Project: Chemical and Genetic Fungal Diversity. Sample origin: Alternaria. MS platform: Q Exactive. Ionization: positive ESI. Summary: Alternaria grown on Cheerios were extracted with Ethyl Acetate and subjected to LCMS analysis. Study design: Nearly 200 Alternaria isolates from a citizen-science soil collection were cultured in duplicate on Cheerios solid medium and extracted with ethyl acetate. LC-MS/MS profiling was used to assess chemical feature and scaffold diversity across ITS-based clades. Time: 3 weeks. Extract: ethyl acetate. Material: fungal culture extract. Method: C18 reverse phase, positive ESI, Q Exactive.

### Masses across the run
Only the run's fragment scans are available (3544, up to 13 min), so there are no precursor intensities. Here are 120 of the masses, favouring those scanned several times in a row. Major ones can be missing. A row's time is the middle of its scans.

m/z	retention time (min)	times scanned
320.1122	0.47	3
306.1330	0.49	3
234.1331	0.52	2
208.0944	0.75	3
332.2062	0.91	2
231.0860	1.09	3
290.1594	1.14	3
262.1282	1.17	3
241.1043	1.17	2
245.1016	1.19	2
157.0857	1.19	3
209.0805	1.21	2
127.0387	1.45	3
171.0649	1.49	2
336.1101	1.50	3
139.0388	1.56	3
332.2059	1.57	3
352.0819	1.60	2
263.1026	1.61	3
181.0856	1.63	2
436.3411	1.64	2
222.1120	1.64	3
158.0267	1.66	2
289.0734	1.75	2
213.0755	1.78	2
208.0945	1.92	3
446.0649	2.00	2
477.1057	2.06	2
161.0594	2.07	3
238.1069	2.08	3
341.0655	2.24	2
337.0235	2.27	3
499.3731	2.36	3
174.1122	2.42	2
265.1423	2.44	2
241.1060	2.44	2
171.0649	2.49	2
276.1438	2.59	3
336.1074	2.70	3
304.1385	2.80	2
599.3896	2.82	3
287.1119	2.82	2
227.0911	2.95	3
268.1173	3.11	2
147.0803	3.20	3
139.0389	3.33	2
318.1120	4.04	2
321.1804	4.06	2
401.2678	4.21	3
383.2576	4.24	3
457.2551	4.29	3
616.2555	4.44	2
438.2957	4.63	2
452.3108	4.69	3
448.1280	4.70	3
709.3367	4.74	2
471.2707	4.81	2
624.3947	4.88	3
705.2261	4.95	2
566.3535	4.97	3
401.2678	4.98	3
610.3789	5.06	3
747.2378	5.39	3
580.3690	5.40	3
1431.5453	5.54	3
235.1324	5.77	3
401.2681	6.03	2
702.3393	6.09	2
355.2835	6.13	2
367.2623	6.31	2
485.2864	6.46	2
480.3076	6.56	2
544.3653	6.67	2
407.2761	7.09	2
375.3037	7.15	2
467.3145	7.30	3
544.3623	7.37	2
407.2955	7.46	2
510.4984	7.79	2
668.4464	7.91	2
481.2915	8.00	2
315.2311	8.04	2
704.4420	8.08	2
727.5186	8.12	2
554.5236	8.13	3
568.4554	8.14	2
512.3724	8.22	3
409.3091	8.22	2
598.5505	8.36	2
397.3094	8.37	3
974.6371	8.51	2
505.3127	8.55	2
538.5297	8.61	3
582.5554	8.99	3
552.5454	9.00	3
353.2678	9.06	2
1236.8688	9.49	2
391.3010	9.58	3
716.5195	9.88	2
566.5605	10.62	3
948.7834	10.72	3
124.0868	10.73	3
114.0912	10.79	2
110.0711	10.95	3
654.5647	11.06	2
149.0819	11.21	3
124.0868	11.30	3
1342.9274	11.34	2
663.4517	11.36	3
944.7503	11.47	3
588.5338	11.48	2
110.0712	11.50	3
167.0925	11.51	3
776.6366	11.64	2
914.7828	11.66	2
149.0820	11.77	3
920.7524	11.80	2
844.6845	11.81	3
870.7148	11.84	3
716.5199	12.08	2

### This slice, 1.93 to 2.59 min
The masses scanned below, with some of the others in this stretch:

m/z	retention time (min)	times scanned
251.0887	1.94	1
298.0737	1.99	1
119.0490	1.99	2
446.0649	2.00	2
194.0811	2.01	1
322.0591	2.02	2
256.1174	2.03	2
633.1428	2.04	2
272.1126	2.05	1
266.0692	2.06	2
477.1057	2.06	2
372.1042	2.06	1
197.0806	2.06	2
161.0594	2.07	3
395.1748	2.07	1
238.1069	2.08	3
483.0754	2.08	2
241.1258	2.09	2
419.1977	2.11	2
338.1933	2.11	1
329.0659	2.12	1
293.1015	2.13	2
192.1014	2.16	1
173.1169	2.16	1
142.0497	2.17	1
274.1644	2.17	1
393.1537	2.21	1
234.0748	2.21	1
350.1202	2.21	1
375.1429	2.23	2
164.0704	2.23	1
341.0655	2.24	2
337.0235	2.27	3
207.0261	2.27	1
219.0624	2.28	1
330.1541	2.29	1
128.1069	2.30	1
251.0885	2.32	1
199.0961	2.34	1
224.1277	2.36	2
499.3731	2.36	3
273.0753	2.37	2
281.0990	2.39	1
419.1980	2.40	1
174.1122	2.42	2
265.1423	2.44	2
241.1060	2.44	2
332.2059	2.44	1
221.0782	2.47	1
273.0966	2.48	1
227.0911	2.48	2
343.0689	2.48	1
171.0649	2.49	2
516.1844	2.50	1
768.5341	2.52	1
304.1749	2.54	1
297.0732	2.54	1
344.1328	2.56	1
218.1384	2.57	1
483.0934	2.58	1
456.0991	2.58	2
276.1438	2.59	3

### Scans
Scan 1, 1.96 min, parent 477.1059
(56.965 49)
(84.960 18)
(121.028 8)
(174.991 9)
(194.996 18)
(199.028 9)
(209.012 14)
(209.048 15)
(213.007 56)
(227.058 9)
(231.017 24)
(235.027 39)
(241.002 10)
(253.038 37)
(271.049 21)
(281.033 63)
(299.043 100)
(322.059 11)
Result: Likely metal adduct ion.

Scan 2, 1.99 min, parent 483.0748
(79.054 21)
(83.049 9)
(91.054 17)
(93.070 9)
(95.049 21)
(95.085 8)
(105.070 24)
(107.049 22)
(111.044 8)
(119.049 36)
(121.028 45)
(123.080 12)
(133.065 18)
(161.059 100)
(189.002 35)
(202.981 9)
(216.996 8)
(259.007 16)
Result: Formula candidates: C20H19O14+, score 0.54. If C20H19O14+: peaks explained: 259.007 C9H7O9+, 189.002 C6H5O7+, 161.059 C10H9O2+, 133.065 C9H9O+, 123.080 C8H11O+, 121.028 C7H5O2+, 119.049 C8H7O+, 111.044 C6H7O2+, 107.049 C7H7O+, 105.070 C8H9+, 95.085 C7H11+, 95.049 C6H7O+, 93.070 C7H9+, 91.054 C7H7+, 83.049 C5H7O+, 79.054 C6H7+.

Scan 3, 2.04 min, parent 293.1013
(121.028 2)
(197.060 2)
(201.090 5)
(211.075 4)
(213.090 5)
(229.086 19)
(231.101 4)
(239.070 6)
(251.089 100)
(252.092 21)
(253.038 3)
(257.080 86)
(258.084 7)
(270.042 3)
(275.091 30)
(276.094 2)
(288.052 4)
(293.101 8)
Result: Composition C15H17O6+; not identified further.
Peaks:
- 201.090 = C13H13O2+
- 213.090 = C14H13O2+
- 229.086 = C14H13O3+
- 231.101 = C14H15O3+
- 239.070 = C15H11O3+
- 257.080 = C15H13O4+
- 275.091 = C15H15O5+
- 293.101 = precursor

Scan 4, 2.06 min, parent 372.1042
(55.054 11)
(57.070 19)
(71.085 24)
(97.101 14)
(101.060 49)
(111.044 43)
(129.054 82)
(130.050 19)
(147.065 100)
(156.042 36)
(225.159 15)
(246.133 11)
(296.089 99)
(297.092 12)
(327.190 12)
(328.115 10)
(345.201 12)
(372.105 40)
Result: Neutral losses: CO2 to 328.115. Formula candidates: C12H23NO10P+, score 0.69. If C12H23NO10P+: fragment formulas: 328.115 C11H23NO8P+, 296.089 C10H19NO7P+, 246.133 C11H20NO5+, 156.042 C3H11NO4P+, 147.065 C6H11O4+, 129.054 C6H9O3+, 111.044 C6H7O2+, 101.060 C5H9O2+, 97.101 C7H13+, 71.085 C5H11+, 57.070 C4H9+, 55.054 C4H7+.

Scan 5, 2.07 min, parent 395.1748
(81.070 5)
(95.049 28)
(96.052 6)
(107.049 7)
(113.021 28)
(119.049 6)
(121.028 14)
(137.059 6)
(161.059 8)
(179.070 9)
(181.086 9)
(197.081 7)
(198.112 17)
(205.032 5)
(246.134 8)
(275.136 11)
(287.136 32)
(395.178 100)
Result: By mass alone: 107.049 C7H7O+, 95.049 C6H7O+, 81.070 C6H9+.

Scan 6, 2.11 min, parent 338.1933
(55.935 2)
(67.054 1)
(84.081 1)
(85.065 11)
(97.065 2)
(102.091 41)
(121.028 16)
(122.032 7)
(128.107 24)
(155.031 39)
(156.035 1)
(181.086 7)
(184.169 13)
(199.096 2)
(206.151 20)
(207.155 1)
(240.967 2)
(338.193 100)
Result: Ion formula probably C16H29NNaO5+.
Chance of each structure for C16H29NO5 [M+Na]+:
- COC(=O)CCC(=O)OC1CC(C)(C)N(CCO)C(C)(C)C1 (in silico): 0.12
- something else: 0.88
Peaks:
- 85.065 = C5H9O+
- 97.065 = C6H9O+
- 102.091 = C5H12NO+
- 121.028 = C7H5O2+
- 128.107 = C7H14NO+
- 155.031 = C5H8NaO4+
- 181.086 = C10H13O3+
- 184.169 = C11H22NO+
- 199.096 = C10H15O4+
- 206.151 = C11H21NNaO+
- 338.193 = precursor

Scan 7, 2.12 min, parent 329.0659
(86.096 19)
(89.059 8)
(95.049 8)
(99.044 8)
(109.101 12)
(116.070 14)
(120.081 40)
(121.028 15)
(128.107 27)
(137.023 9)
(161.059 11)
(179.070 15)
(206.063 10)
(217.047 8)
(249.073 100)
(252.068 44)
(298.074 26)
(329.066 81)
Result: By mass alone: 128.107 C7H14NO+, 120.081 C8H10N+, 116.070 C5H10NO2+, 109.101 C8H13+, 99.044 C5H7O2+, 95.049 C6H7O+, 89.059 C4H9O2+, 86.096 C5H12N+.

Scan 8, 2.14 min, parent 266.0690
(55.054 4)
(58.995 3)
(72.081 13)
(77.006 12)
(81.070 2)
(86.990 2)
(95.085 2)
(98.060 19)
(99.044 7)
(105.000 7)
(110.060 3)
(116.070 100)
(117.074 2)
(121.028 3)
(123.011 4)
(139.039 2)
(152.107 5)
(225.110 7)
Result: Formula candidates: C9H16NO6S+, score 0.89. The first would be C9H15NO6S as [M+H]+. If C9H16NO6S+: peaks explained: 116.070 C5H10NO2+, 105.000 C3H5O2S+, 99.044 C5H7O2+, 98.060 C5H8NO+, 77.006 C2H5OS+, 72.081 C4H10N+.

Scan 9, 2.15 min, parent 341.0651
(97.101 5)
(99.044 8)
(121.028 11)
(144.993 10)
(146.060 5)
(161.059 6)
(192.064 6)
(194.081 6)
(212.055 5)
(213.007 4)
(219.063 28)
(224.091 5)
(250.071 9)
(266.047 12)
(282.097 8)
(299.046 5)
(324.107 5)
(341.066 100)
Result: Ion formula probably C13H18NaO7S+. A better scan would help confirm this.

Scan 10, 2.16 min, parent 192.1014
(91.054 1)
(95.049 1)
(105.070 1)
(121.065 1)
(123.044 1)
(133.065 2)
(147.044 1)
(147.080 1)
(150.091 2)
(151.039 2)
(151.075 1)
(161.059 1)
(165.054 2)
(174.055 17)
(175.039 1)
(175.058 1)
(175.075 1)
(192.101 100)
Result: Composition C11H14NO2+; not identified further. A better scan would help confirm this.

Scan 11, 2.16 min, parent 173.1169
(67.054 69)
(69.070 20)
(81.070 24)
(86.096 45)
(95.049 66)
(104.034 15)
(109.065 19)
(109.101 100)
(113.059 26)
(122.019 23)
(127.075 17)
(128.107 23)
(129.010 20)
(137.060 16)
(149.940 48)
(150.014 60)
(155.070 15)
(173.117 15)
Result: Neutral losses: C2H6O to 127.075, CH2O2 + H2O to 109.101. By mass alone: 128.107 C7H14NO+, 127.075 C7H11O2+, 113.059 C6H9O2+, 109.101 C8H13+, 81.070 C6H9+, 69.070 C5H9+, 67.054 C5H7+.

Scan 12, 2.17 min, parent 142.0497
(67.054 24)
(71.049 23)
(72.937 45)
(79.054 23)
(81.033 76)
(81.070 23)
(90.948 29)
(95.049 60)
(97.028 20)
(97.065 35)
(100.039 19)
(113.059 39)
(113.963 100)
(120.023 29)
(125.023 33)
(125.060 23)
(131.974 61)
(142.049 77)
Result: Neutral losses: NH3 to 125.023, C2H2O to 100.039, CH3NO to 97.028. By mass alone: 125.023 C6H5O3+, 100.039 C4H6NO2+, 97.028 C5H5O2+, 95.049 C6H7O+, 81.033 C5H5O+, 79.054 C6H7+, 71.049 C4H7O+, 67.054 C5H7+.

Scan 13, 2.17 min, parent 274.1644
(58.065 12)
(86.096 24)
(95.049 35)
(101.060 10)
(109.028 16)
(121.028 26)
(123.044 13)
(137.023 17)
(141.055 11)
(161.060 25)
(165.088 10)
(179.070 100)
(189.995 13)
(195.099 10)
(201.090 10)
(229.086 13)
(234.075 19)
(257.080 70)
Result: Ion formula probably C13H24NO5+.
Peaks:
- 95.049 = C6H7O+
- 101.060 = C5H9O2+
- 109.028 = C6H5O2+
- 121.028 = C7H5O2+
- 123.044 = C7H7O2+
- 137.023 = C7H5O3+
- 141.055 = C7H9O3+
- 161.060 = C10H9O2+
- 179.070 = C10H11O3+

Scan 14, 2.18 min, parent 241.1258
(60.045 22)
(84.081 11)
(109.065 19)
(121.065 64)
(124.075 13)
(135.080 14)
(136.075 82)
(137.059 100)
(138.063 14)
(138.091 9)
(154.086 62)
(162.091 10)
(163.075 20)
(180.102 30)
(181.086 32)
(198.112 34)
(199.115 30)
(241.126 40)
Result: Composition C12H18NO4+; not identified further. The selected precursor is its M+1 isotope peak.

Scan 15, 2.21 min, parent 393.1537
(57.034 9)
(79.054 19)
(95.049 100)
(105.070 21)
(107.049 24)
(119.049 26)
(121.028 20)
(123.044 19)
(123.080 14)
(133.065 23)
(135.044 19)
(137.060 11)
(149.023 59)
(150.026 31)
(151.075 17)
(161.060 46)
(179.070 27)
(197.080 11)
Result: Ion formula probably C20H25O8+.
Chance of each structure:
- Vermiculine, CC(=O)CC1CCC(=O)C=CC(=O)OC(CC(C)=O)CCC(=O)C=CC(=O)O1 as [M+H]+: 0.19
- Diplopyrone, CC(O)C1C=CC2OC(=O)C=CC2O1 as [2M+H]+: 0.10
- Diplobifuranylone D, CC(O)C1C=CC(C2C=CC(=O)O2)O1 as [2M+H]+: 0.03
- something else: 0.68
Peaks:
- 57.034 = C3H5O+
- 79.054 = C6H7+
- 95.049 = C6H7O+
- 105.070 = C8H9+
- 107.049 = C7H7O+
- 119.049 = C8H7O+
- 121.028 = C7H5O2+
- 123.044 = C7H7O2+
- 123.080 = C8H11O+
- 133.065 = C9H9O+
- 135.044 = C8H7O2+
- 137.060 = C8H9O2+
- 149.023 = C8H5O3+
- 151.075 = C9H11O2+
- 161.060 = C10H9O2+
- 179.070 = C10H11O3+
- 197.080 = C10H13O4+

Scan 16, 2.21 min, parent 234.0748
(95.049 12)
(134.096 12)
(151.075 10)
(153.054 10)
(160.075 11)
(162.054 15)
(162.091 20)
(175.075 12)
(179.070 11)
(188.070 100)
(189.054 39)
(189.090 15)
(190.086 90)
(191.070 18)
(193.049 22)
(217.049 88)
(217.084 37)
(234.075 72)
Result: Ion formula probably C12H12NO4+. A better scan would help confirm this.
Peaks:
- 95.049 = C6H7O+
- 134.096 = C9H12N+
- 151.075 = C9H11O2+
- 153.054 = C8H9O3+
- 160.075 = C10H10NO+
- 162.054 = C9H8NO2+
- 162.091 = C10H12NO+
- 175.075 = C11H11O2+
- 179.070 = C10H11O3+
- 188.070 = C11H10NO2+
- 189.054 = C11H9O3+
- 190.086 = C11H12NO2+
- 191.070 = C11H11O3+
- 193.049 = C10H9O4+
- 217.049 = C12H9O4+
- 234.075 = precursor

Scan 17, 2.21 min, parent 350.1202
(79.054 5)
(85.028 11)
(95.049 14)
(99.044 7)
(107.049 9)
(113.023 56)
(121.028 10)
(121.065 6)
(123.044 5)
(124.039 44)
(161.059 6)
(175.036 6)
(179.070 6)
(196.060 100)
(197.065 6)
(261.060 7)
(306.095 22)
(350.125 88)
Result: By mass alone: 124.039 C6H6NO2+, 123.044 C7H7O2+, 121.065 C8H9O+, 113.023 C5H5O3+, 107.049 C7H7O+, 99.044 C5H7O2+, 95.049 C6H7O+, 85.028 C4H5O2+, 79.054 C6H7+. Formula candidates: C15H21NNaO7+, score 0.27.

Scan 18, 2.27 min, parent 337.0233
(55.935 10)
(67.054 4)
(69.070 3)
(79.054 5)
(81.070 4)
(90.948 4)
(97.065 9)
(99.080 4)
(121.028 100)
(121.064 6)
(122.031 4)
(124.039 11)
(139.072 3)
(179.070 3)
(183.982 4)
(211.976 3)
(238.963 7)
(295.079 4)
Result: By mass alone: 124.039 C6H6NO2+, 121.064 C8H9O+, 97.065 C6H9O+. Formula candidates: C12H9N4O6S+, score 0.31.

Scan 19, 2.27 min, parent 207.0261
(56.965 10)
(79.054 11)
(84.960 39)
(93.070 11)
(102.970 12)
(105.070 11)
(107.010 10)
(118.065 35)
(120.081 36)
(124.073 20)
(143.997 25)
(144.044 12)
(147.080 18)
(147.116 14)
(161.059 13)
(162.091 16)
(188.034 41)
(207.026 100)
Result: By mass alone: 79.054 C6H7+.

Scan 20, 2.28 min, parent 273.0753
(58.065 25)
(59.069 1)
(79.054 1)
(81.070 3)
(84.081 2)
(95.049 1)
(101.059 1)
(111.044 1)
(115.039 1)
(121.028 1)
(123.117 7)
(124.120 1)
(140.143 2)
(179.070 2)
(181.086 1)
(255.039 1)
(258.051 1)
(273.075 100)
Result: Ion formula probably C15H13O5+.

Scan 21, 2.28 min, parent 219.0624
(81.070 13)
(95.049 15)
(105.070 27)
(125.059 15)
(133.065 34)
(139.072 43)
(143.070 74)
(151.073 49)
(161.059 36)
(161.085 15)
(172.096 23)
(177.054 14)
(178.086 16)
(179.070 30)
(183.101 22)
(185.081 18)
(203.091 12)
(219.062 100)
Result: By mass alone: 143.070 C7H11O3+, 125.059 C7H9O2+, 105.070 C8H9+, 95.049 C6H7O+, 81.070 C6H9+. Formula candidates: C10H12NaO4+, score 0.14.

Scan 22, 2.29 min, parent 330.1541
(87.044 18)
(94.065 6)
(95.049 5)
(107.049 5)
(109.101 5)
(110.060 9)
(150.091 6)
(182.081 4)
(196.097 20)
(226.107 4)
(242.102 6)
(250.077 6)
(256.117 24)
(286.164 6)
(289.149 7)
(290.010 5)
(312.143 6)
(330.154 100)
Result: Composition C15H24NO7+; not identified further.
Peaks:
- 87.044 = C4H7O2+
- 94.065 = C6H8N+
- 95.049 = C6H7O+
- 107.049 = C7H7O+
- 109.101 = C8H13+
- 110.060 = C6H8NO+
- 150.091 = C9H12NO+
- 182.081 = C9H12NO3+
- 196.097 = C10H14NO3+
- 226.107 = C11H16NO4+
- 242.102 = C11H16NO5+
- 256.117 = C12H18NO5+
- 286.164 = C14H24NO5+
- 312.143 = C15H22NO6+
- 330.154 = precursor

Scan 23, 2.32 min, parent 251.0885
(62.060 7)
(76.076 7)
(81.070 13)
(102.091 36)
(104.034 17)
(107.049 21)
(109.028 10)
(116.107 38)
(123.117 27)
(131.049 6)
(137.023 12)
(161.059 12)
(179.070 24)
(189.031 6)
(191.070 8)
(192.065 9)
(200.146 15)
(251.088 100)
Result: By mass alone: 123.117 C9H15+, 116.107 C6H14NO+, 109.028 C6H5O2+, 107.049 C7H7O+, 104.034 C3H6NO3+, 102.091 C5H12NO+, 81.070 C6H9+, 76.076 C3H10NO+, 62.060 C2H8NO+.

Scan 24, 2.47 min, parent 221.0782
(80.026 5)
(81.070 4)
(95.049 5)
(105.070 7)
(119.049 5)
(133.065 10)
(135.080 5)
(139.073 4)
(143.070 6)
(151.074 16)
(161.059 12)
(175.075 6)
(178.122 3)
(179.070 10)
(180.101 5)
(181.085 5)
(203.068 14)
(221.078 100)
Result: Likely formula C10H14O4 ([M+Na]+, ion C10H14NaO4+).
Peaks:
- 80.026 = C5H4O+•
- 81.070 = C6H9+
- 95.049 = C6H7O+
- 105.070 = C8H9+
- 119.049 = C8H7O+
- 133.065 = C9H9O+
- 135.080 = C9H11O+
- 139.073 = C6H12NaO2+
- 143.070 = C7H11O3+
- 151.074 = C9H11O2+
- 161.059 = C10H9O2+
- 179.070 = C10H11O3+
- 181.085 = C10H13O3+
- 203.068 = C10H12NaO3+
- 221.078 = precursor

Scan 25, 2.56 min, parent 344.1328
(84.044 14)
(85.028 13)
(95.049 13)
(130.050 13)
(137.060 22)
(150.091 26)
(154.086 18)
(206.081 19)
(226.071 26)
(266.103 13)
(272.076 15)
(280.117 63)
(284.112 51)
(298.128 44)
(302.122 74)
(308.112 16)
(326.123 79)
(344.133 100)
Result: Likely formula C15H21NO8 ([M+H]+, ion C15H22NO8+).
Peaks:
- 84.044 = C4H6NO+
- 85.028 = C4H5O2+
- 95.049 = C6H7O+
- 130.050 = C5H8NO3+
- 137.060 = C8H9O2+
- 150.091 = C9H12NO+
- 154.086 = C8H12NO2+
- 206.081 = C11H12NO3+
- 226.071 = C10H12NO5+
- 266.103 = C13H16NO5+
- 272.076 = C11H14NO7+
- 280.117 = C14H18NO5+
- 284.112 = C13H18NO6+
- 298.128 = C14H20NO6+
- 302.122 = C13H20NO7+
- 308.112 = C15H18NO6+
- 326.123 = C15H20NO7+
- 344.133 = precursor

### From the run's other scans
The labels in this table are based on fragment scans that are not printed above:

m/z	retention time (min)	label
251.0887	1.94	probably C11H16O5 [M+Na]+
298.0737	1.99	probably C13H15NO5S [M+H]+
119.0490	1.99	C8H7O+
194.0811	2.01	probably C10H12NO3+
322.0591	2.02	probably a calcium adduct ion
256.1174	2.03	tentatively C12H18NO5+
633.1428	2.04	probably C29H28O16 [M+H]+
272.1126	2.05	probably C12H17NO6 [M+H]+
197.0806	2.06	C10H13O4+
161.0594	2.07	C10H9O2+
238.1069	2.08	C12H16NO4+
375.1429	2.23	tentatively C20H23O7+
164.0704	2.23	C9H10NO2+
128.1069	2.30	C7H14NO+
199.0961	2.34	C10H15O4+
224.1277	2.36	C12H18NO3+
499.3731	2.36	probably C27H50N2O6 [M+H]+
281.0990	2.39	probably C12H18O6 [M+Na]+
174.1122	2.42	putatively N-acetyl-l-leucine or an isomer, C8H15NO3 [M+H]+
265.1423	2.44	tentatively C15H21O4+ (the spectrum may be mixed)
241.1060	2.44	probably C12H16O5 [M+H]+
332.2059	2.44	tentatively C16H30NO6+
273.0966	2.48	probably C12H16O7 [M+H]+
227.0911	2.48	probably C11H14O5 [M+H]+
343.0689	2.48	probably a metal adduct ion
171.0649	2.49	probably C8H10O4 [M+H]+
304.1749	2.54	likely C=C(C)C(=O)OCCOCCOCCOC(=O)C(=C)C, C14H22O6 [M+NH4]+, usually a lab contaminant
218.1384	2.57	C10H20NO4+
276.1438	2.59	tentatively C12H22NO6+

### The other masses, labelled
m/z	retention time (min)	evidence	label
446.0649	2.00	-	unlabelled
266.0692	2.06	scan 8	unlabelled
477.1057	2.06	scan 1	probably a metal adduct ion
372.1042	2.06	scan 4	unlabelled
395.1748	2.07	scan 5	unlabelled
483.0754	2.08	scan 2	unlabelled
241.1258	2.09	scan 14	perhaps an isotope peak of C12H18NO4+
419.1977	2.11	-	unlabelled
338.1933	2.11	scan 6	tentatively C16H29NNaO5+
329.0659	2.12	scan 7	unlabelled
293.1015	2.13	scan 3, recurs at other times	C15H17O6+ (perhaps background, or a peak's tail)
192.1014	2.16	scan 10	probably C11H14NO2+
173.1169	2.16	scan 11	unlabelled
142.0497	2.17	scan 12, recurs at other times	unlabelled (perhaps background, or a peak's tail)
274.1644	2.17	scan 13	tentatively C13H24NO5+
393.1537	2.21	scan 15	tentatively C20H25O8+
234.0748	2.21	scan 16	tentatively C12H12NO4+
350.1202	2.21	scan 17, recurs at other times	unlabelled (perhaps background, or a peak's tail)
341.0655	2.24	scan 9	tentatively C13H18NaO7S+
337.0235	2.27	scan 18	unlabelled
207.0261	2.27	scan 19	unlabelled
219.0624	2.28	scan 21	unlabelled
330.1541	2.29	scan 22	C15H24NO7+
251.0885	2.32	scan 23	unlabelled
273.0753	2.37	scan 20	tentatively C15H13O5+
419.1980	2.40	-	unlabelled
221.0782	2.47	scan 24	probably C10H14O4 [M+Na]+
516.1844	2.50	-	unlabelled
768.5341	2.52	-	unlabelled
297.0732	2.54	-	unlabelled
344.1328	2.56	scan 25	probably C15H21NO8 [M+H]+
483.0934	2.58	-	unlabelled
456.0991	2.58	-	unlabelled